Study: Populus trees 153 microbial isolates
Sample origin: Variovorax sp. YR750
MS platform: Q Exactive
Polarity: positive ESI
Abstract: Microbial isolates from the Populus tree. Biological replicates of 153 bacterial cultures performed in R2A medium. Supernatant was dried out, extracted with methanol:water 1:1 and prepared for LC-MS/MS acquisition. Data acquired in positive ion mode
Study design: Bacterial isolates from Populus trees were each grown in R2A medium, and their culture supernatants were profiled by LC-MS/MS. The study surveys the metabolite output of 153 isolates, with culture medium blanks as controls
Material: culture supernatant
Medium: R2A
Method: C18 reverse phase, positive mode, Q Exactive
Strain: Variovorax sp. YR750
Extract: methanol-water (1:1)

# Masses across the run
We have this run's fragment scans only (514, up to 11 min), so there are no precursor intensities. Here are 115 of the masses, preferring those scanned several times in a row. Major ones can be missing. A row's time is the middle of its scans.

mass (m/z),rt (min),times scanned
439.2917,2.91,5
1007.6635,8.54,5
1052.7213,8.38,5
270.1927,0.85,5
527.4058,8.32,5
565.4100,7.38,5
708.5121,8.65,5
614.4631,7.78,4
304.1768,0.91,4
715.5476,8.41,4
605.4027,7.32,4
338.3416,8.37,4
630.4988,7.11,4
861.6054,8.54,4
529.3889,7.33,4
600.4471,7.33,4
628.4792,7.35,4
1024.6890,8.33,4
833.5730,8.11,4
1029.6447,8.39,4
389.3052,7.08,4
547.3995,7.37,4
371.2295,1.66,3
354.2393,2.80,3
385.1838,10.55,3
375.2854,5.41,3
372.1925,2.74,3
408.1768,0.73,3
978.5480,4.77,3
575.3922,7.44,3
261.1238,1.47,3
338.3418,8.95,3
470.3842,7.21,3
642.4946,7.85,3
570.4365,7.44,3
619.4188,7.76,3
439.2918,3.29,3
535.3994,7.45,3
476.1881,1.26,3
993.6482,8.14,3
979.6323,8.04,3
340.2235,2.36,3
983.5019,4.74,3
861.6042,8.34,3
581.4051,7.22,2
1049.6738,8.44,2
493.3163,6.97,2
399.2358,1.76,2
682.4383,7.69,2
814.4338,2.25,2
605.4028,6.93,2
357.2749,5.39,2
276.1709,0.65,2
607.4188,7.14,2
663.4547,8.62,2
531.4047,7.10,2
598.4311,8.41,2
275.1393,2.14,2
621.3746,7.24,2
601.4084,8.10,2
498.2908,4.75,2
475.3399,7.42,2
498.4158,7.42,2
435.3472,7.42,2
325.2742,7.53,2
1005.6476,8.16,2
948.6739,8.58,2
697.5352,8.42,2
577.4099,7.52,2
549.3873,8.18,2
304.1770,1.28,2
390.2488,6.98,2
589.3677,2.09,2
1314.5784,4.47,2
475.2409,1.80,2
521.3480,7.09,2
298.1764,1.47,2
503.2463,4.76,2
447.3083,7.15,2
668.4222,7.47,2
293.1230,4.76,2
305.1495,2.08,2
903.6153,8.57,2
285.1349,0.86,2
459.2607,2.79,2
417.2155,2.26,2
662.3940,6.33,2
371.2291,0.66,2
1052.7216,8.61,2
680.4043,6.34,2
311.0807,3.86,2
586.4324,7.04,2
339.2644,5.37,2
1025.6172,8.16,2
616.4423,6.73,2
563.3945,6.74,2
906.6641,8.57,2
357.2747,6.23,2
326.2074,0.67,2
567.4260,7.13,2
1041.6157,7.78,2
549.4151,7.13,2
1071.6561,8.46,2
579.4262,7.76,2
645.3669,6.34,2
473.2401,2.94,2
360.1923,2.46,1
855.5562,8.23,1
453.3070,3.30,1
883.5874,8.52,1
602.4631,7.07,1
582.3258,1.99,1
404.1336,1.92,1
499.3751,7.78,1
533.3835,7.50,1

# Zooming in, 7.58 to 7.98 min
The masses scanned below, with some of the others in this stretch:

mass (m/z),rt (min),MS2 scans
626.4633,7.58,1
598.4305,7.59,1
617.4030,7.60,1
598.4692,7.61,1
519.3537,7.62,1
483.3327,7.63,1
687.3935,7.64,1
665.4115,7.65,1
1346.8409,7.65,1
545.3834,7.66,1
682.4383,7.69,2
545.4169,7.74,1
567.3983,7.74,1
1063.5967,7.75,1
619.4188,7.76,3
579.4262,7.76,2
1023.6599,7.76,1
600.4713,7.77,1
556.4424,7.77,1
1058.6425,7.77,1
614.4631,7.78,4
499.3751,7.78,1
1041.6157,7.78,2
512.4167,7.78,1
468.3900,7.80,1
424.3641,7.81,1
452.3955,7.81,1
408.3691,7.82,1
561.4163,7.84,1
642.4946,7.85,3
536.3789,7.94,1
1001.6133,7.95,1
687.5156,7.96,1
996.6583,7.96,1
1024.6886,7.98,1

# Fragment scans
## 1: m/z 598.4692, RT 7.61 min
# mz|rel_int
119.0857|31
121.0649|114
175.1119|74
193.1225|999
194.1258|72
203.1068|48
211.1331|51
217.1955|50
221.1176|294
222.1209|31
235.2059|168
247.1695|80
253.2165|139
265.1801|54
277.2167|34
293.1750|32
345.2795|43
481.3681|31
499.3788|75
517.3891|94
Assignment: Low-mass fragments fit 121.0649 C8H9O+. Ranked ion formulas (unconfirmed): C34H64NO7+, score 0.39.

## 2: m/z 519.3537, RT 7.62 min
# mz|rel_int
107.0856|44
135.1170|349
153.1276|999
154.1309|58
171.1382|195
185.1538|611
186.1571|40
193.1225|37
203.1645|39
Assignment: Level 3: related to the [M+H]+ ion of Rha-C10-C10, CCCCCCCC(CC(=O)O)OC(=O)CC(CCCCCCC)OC1OC(C)C(O)C(O)C1O, with +CH2 (+14.0157 Da). Formula C27H50O9, [M+H]+. Probably one more CH2 (methylated form or homolog); the site is not known. The formula is firmer than the structure.
Assigned peaks: 203.1645 C11H23O3+ | 185.1538 C11H21O2+ | 171.1382 C10H19O2+ | 153.1276 C10H17O+ | 135.1170 C10H15+ | 107.0856 C8H11+

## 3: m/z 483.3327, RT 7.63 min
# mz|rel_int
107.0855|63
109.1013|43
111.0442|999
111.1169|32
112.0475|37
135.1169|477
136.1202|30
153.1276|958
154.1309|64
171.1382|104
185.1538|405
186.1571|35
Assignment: The ion is C27H47O7+. Likely class: Fatty Acyls.
Assigned peaks: 185.1538 C11H21O2+ | 171.1382 C10H19O2+ | 153.1276 C10H17O+ | 135.1169 C10H15+ | 111.0442 C6H7O2+ | 109.1013 C8H13+ | 107.0855 C8H11+

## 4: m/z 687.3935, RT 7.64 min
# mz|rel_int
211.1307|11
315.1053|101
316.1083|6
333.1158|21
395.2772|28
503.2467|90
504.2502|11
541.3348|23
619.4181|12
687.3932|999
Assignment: C33H60NaO13+; most likely C33H60O13 as [M+Na]+. No structure assigned. Likely class: Fatty Acyls.
Assigned peaks: 687.3932 C33H60NaO13+ precursor | 541.3348 C27H50NaO9+ | 503.2467 C22H40NaO11+ | 395.2772 C21H40NaO5+ | 333.1158 C12H22NaO9+ | 315.1053 C12H20NaO8+ | 211.1307 C10H20NaO3+
Candidates for C33H60O13 [M+Na]+, with the chance of each: CCCCCCCCC(CC(=O)O)OC(=O)CC(CCCCCCC)OC1OC(C)C(O)C(O)C1OC1OC(C)C(O)C(O)C1O (in silico): 0.14 | CCCCCCCC(CC(=O)OC)OC(=O)CC(CCCCCCC)OC1OC(C)C(O)C(O)C1OC1OC(C)C(O)C(O)C1O (in silico): 0.05 | not listed: 0.81

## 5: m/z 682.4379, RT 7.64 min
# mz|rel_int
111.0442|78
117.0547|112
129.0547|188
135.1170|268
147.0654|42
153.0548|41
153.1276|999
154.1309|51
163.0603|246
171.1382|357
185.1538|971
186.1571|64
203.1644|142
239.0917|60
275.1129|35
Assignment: Comes out with scan 4, and together they fit one molecule, C33H60O13, as [M+Na]+ there and [M+NH4]+ here. That would make the ion C33H64NO13+.
Assigned peaks: 239.0917 C12H15O5+ | 203.1644 C11H23O3+ | 185.1538 C11H21O2+ | 171.1382 C10H19O2+ | 163.0603 C6H11O5+ | 153.1276 C10H17O+ | 153.0548 C8H9O3+ | 147.0654 C6H11O4+ | 135.1170 C10H15+ | 129.0547 C6H9O3+ | 117.0547 C5H9O3+ | 111.0442 C6H7O2+

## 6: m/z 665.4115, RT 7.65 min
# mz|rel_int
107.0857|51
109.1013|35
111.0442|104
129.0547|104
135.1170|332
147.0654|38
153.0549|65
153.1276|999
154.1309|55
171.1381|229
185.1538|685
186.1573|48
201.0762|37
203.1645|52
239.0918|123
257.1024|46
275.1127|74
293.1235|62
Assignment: Comes out with scan 4, and the two masses fit one molecule, C33H60O13, as [M+Na]+ there and [M+H]+ here. That would make the ion C33H61O13+.
Assigned peaks: 293.1235 C12H21O8+ | 275.1127 C12H19O7+ | 257.1024 C12H17O6+ | 239.0918 C12H15O5+ | 203.1645 C11H23O3+ | 185.1538 C11H21O2+ | 171.1381 C10H19O2+ | 153.1276 C10H17O+ | 153.0549 C8H9O3+ | 135.1170 C10H15+ | 129.0547 C6H9O3+ | 111.0442 C6H7O2+ | 107.0857 C8H11+

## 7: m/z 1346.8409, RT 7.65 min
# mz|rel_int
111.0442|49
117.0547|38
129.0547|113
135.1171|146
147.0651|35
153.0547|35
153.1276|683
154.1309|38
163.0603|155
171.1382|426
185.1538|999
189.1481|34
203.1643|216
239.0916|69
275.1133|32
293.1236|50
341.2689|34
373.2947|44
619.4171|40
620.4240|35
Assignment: C66H124NO26+; most likely C33H60O13 as [2M+NH4]+. No structure assigned. This ion alone may not settle the call.
Assigned peaks: 373.2947 C21H41O5+ | 293.1236 C12H21O8+ | 239.0916 C12H15O5+ | 203.1643 C11H23O3+ | 185.1538 C11H21O2+ | 171.1382 C10H19O2+ | 163.0603 C6H11O5+ | 153.1276 C10H17O+ | 135.1171 C10H15+ | 129.0547 C6H9O3+ | 111.0442 C6H7O2+

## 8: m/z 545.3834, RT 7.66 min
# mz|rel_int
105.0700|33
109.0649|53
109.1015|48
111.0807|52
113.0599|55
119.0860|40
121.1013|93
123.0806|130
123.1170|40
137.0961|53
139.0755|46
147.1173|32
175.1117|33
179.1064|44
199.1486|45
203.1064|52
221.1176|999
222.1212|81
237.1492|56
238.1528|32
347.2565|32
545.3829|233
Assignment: Ion formula probably C33H53O6+.
Assigned peaks: 545.3829 C33H53O6+ precursor | 237.1492 C14H21O3+ | 221.1176 C13H17O3+ | 203.1064 C13H15O2+ | 199.1486 C15H19+ | 179.1064 C11H15O2+ | 139.0755 C8H11O2+ | 137.0961 C9H13O+ | 123.1170 C9H15+ | 123.0806 C8H11O+ | 121.1013 C9H13+ | 119.0860 C9H11+ | 113.0599 C6H9O2+ | 111.0807 C7H11O+ | 109.1015 C8H13+ | 109.0649 C7H9O+

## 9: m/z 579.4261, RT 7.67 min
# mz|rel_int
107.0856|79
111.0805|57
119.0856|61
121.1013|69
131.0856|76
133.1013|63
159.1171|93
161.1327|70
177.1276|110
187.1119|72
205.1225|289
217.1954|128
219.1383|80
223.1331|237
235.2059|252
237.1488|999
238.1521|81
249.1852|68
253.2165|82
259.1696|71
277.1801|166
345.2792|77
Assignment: Ion formula probably C34H59O7+.
Assigned peaks: 345.2792 C23H37O2+ | 277.1801 C17H25O3+ | 259.1696 C17H23O2+ | 253.2165 C16H29O2+ | 249.1852 C16H25O2+ | 237.1488 C14H21O3+ | 235.2059 C16H27O+ | 223.1331 C13H19O3+ | 219.1383 C14H19O2+ | 217.1954 C16H25+ | 205.1225 C13H17O2+ | 187.1119 C13H15O+ | 177.1276 C12H17O+ | 161.1327 C12H17+ | 159.1171 C12H15+ | 133.1013 C10H13+ | 131.0856 C10H11+ | 121.1013 C9H13+ | 119.0856 C9H11+ | 111.0805 C7H11O+ | 107.0856 C8H11+

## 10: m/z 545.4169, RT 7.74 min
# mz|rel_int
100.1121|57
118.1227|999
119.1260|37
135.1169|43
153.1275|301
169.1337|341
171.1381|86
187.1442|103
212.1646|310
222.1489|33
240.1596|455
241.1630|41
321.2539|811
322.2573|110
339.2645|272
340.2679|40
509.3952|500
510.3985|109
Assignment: C29H57N2O7+; most likely C29H56N2O7 as [M+H]+. No structure assigned.
Assigned peaks: 509.3952 C29H53N2O5+ loss of 2 H2O | 339.2645 C19H35N2O3+ | 240.1596 C13H22NO3+ | 212.1646 C12H22NO2+ | 187.1442 C9H19N2O2+ | 169.1337 C9H17N2O+ | 153.1275 C10H17O+ | 135.1169 C10H15+ | 118.1227 C6H16NO+ | 100.1121 C6H14N+

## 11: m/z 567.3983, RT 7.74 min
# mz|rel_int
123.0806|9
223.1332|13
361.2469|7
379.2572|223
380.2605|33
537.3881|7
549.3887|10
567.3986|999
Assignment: Elutes with scan 10, and the two masses fit one molecule, C29H56N2O7, as [M+H]+ there and [M+Na]+ here. The ion is then C29H56N2NaO7+.
Assigned peaks: 567.3986 C29H56N2NaO7+ precursor | 549.3887 C29H54N2NaO6+ loss of H2O | 379.2572 C19H36N2NaO4+ | 223.1332 C13H19O3+ | 123.0806 C8H11O+
Candidates for C29H56N2O7 [M+Na]+, with the chance of each: CC(C)CCCCC(O)CC(=O)OC(CCCCC(C)C)CC(=O)NC(CO)C(=O)NC(CO)CC(C)C (in silico): 0.14 | not listed: 0.86

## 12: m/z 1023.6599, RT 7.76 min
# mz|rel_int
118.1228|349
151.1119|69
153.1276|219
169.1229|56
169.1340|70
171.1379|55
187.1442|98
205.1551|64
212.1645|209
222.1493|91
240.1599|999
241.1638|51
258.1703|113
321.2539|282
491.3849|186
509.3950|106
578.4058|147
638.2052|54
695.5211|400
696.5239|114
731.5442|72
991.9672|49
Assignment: Ion formula probably C52H91N6O14+. This ion alone may not settle the call.
Assigned peaks: 321.2539 C19H33N2O2+ | 258.1703 C13H24NO4+ | 240.1599 C13H22NO3+ | 222.1493 C13H20NO2+ | 212.1645 C12H22NO2+ | 205.1551 C9H21N2O3+ | 187.1442 C9H19N2O2+ | 171.1379 C10H19O2+ | 169.1340 C9H17N2O+ | 169.1229 C10H17O2+ | 153.1276 C10H17O+ | 151.1119 C10H15O+ | 118.1228 C6H16NO+

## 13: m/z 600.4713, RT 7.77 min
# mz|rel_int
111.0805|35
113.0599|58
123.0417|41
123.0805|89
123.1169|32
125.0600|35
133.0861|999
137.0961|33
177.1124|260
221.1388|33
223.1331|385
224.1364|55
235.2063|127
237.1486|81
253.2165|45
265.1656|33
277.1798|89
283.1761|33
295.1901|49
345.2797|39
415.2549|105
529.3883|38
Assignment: Low-mass fragments fit 133.0861 C6H13O3+, 123.0805 C8H11O+, 113.0599 C6H9O2+.

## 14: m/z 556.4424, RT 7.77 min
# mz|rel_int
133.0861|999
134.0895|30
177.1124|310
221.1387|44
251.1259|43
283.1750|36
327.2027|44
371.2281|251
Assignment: [M+NH4]+ of C28H58O9; a weak lead is Octaethylene glycol monododecyl ether, CCCCCCCCCCCCOCCOCCOCCOCCOCCOCCOCCOCCO or something close to it. Likely class: Organooxygen compounds.
Assigned peaks: 371.2281 C16H35O9+ | 327.2027 C14H31O8+ | 221.1387 C10H21O5+ | 177.1124 C8H17O4+ | 133.0861 C6H13O3+

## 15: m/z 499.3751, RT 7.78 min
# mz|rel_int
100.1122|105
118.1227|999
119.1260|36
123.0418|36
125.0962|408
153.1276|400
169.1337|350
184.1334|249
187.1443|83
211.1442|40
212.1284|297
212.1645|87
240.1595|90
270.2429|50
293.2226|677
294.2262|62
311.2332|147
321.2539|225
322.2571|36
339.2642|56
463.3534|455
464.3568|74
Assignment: C27H51N2O6+; most likely C27H50N2O6 as [M+H]+. No structure assigned. Likely class: Carboxylic acids and derivatives.
Assigned peaks: 463.3534 C27H47N2O4+ loss of 2 H2O | 339.2642 C19H35N2O3+ | 321.2539 C19H33N2O2+ | 311.2332 C17H31N2O3+ | 293.2226 C17H29N2O2+ | 270.2429 C16H32NO2+ | 240.1595 C13H22NO3+ | 212.1645 C12H22NO2+ | 212.1284 C11H18NO3+ | 187.1443 C9H19N2O2+ | 184.1334 C10H18NO2+ | 169.1337 C9H17N2O+ | 153.1276 C10H17O+ | 125.0962 C8H13O+ | 118.1227 C6H16NO+ | 100.1122 C6H14N+

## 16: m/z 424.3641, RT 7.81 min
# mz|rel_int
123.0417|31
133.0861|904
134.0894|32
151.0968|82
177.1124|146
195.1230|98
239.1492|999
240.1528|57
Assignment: [M+NH4]+ of C22H46O6; probably Laureth-5, CCCCCCCCCCCCOCCOCCOCCOCCOCCO or a near isomer. Likely class: Organooxygen compounds.
Assigned peaks: 239.1492 C10H23O6+ | 195.1230 C8H19O5+ | 151.0968 C6H15O4+
Candidates for C22H46O6 [M+NH4]+, with the chance of each: Laureth-5, CCCCCCCCCCCCOCCOCCOCCOCCOCCO: 0.44 | CCCCCCCCCCC(C)OCCOCCOCCOCCOCCO: 0.17 | CCCCCCCCCC(CC)OCCOCCOCCOCCOCCO: 0.04 | CCCCCCCC(CCCC)OCCOCCOCCOCCOCCO: 0.03 | not listed: 0.32

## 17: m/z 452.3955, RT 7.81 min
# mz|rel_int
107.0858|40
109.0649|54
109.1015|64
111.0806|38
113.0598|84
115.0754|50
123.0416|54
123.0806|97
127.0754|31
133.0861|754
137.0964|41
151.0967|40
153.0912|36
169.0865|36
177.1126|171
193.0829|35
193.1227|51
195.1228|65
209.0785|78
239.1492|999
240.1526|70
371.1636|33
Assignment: C24H54NO6+; most likely C24H50O6 as [M+NH4]+. No structure assigned. Likely class: Organooxygen compounds.
Assigned peaks: 239.1492 C10H23O6+ | 195.1228 C8H19O5+ | 193.1227 C12H17O2+ | 151.0967 C6H15O4+ | 137.0964 C9H13O+ | 123.0806 C8H11O+ | 115.0754 C6H11O2+ | 113.0598 C6H9O2+ | 109.1015 C8H13+ | 109.0649 C7H9O+ | 107.0858 C8H11+

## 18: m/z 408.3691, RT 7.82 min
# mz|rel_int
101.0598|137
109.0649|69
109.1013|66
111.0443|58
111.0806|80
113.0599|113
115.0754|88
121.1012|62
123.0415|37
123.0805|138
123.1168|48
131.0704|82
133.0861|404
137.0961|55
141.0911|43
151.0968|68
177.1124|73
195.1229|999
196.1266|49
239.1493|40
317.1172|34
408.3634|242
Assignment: [M+NH4]+ of C22H46O5; a weak lead is 2-[2-[2-(2-tetradecoxyethoxy)ethoxy]ethoxy]ethanol, CCCCCCCCCCCCCCOCCOCCOCCOCCO or something close to it.
Assigned peaks: 195.1229 C8H19O5+ | 151.0968 C6H15O4+ | 141.0911 C8H13O2+ | 137.0961 C9H13O+ | 131.0704 C6H11O3+ | 123.1168 C9H15+ | 123.0805 C8H11O+ | 121.1012 C9H13+ | 115.0754 C6H11O2+ | 113.0599 C6H9O2+ | 111.0806 C7H11O+ | 111.0443 C6H7O2+ | 109.1013 C8H13+ | 109.0649 C7H9O+ | 101.0598 C5H9O2+

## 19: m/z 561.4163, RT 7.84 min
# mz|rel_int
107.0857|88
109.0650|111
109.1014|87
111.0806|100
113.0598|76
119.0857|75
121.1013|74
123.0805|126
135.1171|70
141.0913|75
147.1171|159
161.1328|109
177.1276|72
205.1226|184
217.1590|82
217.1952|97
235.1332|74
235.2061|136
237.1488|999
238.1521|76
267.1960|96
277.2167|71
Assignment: The ion is C34H57O6+.
Assigned peaks: 277.2167 C18H29O2+ | 267.1960 C16H27O3+ | 237.1488 C14H21O3+ | 235.2061 C16H27O+ | 235.1332 C14H19O3+ | 217.1952 C16H25+ | 217.1590 C15H21O+ | 205.1226 C13H17O2+ | 177.1276 C12H17O+ | 161.1328 C12H17+ | 147.1171 C11H15+ | 141.0913 C8H13O2+ | 135.1171 C10H15+ | 123.0805 C8H11O+ | 121.1013 C9H13+ | 119.0857 C9H11+ | 113.0598 C6H9O2+ | 111.0806 C7H11O+ | 109.1014 C8H13+ | 109.0650 C7H9O+ | 107.0857 C8H11+

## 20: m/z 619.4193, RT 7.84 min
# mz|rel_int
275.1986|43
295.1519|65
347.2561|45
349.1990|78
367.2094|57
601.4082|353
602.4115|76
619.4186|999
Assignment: C34H60NaO8+; most likely C34H60O8 as [M+Na]+. No structure assigned.
Assigned peaks: 619.4186 C34H60NaO8+ precursor | 601.4082 C34H58NaO7+ loss of H2O | 367.2094 C18H32NaO6+ | 349.1990 C18H30NaO5+ | 347.2561 C20H36NaO3+ | 295.1519 C14H24NaO5+ | 275.1986 C16H28NaO2+

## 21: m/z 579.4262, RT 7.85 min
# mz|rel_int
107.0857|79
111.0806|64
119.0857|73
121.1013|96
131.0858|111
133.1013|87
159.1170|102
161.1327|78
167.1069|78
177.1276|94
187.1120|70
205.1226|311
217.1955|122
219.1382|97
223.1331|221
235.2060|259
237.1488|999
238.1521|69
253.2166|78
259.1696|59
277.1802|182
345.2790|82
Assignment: Ion formula probably C34H59O7+.
Assigned peaks: 345.2790 C23H37O2+ | 277.1802 C17H25O3+ | 259.1696 C17H23O2+ | 253.2166 C16H29O2+ | 237.1488 C14H21O3+ | 235.2060 C16H27O+ | 223.1331 C13H19O3+ | 219.1382 C14H19O2+ | 217.1955 C16H25+ | 205.1226 C13H17O2+ | 187.1120 C13H15O+ | 177.1276 C12H17O+ | 167.1069 C10H15O2+ | 161.1327 C12H17+ | 159.1170 C12H15+ | 133.1013 C10H13+ | 131.0858 C10H11+ | 121.1013 C9H13+ | 119.0857 C9H11+ | 111.0806 C7H11O+ | 107.0857 C8H11+

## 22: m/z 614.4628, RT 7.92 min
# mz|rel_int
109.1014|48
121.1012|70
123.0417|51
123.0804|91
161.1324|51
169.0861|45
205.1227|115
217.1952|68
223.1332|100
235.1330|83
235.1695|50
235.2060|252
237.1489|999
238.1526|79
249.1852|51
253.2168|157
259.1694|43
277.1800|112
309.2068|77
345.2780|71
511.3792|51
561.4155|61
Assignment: Elutes with scan 20, and together they fit one molecule, C34H60O8, as [M+Na]+ there and [M+NH4]+ here. That would make the ion C34H64NO8+.
Assigned peaks: 561.4155 C34H57O6+ loss of 2 H2O + NH3 | 511.3792 C33H51O4+ | 309.2068 C18H29O4+ | 277.1800 C17H25O3+ | 259.1694 C17H23O2+ | 253.2168 C16H29O2+ | 249.1852 C16H25O2+ | 237.1489 C14H21O3+ | 235.2060 C16H27O+ | 235.1695 C15H23O2+ | 235.1330 C14H19O3+ | 223.1332 C13H19O3+ | 217.1952 C16H25+ | 205.1227 C13H17O2+ | 169.0861 C9H13O3+ | 161.1324 C12H17+ | 123.0804 C8H11O+ | 121.1012 C9H13+ | 109.1014 C8H13+

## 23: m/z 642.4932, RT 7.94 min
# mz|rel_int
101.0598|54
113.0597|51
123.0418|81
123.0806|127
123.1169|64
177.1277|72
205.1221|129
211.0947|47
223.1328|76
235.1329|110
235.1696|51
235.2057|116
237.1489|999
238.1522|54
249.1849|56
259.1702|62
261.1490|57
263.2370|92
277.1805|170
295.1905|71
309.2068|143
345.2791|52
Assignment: C36H68NO8+; most likely C36H64O8 as [M+NH4]+. No structure assigned.
Assigned peaks: 345.2791 C23H37O2+ | 309.2068 C18H29O4+ | 295.1905 C17H27O4+ | 277.1805 C17H25O3+ | 263.2370 C18H31O+ | 261.1490 C16H21O3+ | 259.1702 C17H23O2+ | 249.1849 C16H25O2+ | 237.1489 C14H21O3+ | 235.2057 C16H27O+ | 235.1696 C15H23O2+ | 235.1329 C14H19O3+ | 223.1328 C13H19O3+ | 205.1221 C13H17O2+ | 177.1277 C12H17O+ | 123.1169 C9H15+ | 123.0806 C8H11O+ | 113.0597 C6H9O2+ | 101.0598 C5H9O2+

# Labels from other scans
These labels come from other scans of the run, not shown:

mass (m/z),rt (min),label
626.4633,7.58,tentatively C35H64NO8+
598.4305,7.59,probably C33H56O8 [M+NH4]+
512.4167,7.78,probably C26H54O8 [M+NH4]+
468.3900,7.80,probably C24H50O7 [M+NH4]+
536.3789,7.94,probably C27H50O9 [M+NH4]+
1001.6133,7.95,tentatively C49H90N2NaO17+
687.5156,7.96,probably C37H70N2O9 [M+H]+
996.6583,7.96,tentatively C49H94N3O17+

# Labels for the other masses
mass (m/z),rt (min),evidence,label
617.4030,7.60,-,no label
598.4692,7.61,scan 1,no label
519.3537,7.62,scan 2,probably C27H50O9 [M+H]+
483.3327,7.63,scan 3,C27H47O7+
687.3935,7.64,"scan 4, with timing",probably [M+Na]+ of the molecule that gives 682.4383 (C33H60O13)
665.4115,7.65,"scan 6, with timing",probably [M+H]+ of the molecule that gives 682.4383 (C33H60O13)
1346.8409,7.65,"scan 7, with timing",probably [2M+NH4]+ of the molecule that gives 682.4383 (C33H60O13)
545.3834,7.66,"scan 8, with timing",probably [M+H-2H2O]+ of the molecule that gives 598.4305 (C33H56O8)
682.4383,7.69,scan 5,probably C33H60O13 [M+NH4]+
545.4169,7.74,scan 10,probably C29H56N2O7 [M+H]+
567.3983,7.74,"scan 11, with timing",probably [M+Na]+ of the molecule that gives 545.4169 (C29H56N2O7)
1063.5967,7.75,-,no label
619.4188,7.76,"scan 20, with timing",probably [M+Na]+ of the molecule that gives 614.4631 (C34H60O8)
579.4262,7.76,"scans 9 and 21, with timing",probably [M+H-H2O]+ of the molecule that gives 614.4631 (C34H60O8)
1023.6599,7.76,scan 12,tentatively C52H91N6O14+
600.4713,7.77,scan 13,no label
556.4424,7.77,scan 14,"tentatively Octaethylene glycol monododecyl ether or an isomer, C28H58O9 [M+NH4]+, usually a lab contaminant"
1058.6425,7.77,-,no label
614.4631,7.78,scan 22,probably C34H60O8 [M+NH4]+
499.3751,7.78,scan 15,probably C27H50N2O6 [M+H]+
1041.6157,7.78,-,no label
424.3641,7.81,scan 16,"likely Laureth-5 or an isomer, C22H46O6 [M+NH4]+, usually a lab contaminant"
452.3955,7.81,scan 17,probably C24H50O6 [M+NH4]+
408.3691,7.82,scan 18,"tentatively 2-[2-[2-(2-tetradecoxyethoxy)ethoxy]ethoxy]ethanol or an isomer, C22H46O5 [M+NH4]+, usually a lab contaminant"
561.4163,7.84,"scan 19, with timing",probably [M+H-2H2O]+ of the molecule that gives 614.4631 (C34H60O8)
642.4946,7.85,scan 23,probably C36H64O8 [M+NH4]+
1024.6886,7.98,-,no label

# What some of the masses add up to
- At 7.59 min, 2 masses probably come from one molecule, C33H56O8: 598.4305 [M+NH4]+ and 545.3834 [M+H-2H2O]+.
- At 7.69 min, 4 masses probably come from one molecule, C33H60O13: 682.4383 [M+NH4]+, 665.4115 [M+H]+, 687.3935 [M+Na]+ and 1346.8409 [2M+NH4]+.
- At 7.74 min, 2 masses probably come from one molecule, C29H56N2O7: 545.4169 [M+H]+ and 567.3983 [M+Na]+.
- At 7.78 min, 4 masses probably come from one molecule, C34H60O8: 614.4631 [M+NH4]+, 619.4188 [M+Na]+, 579.4262 [M+H-H2O]+ and 561.4163 [M+H-2H2O]+.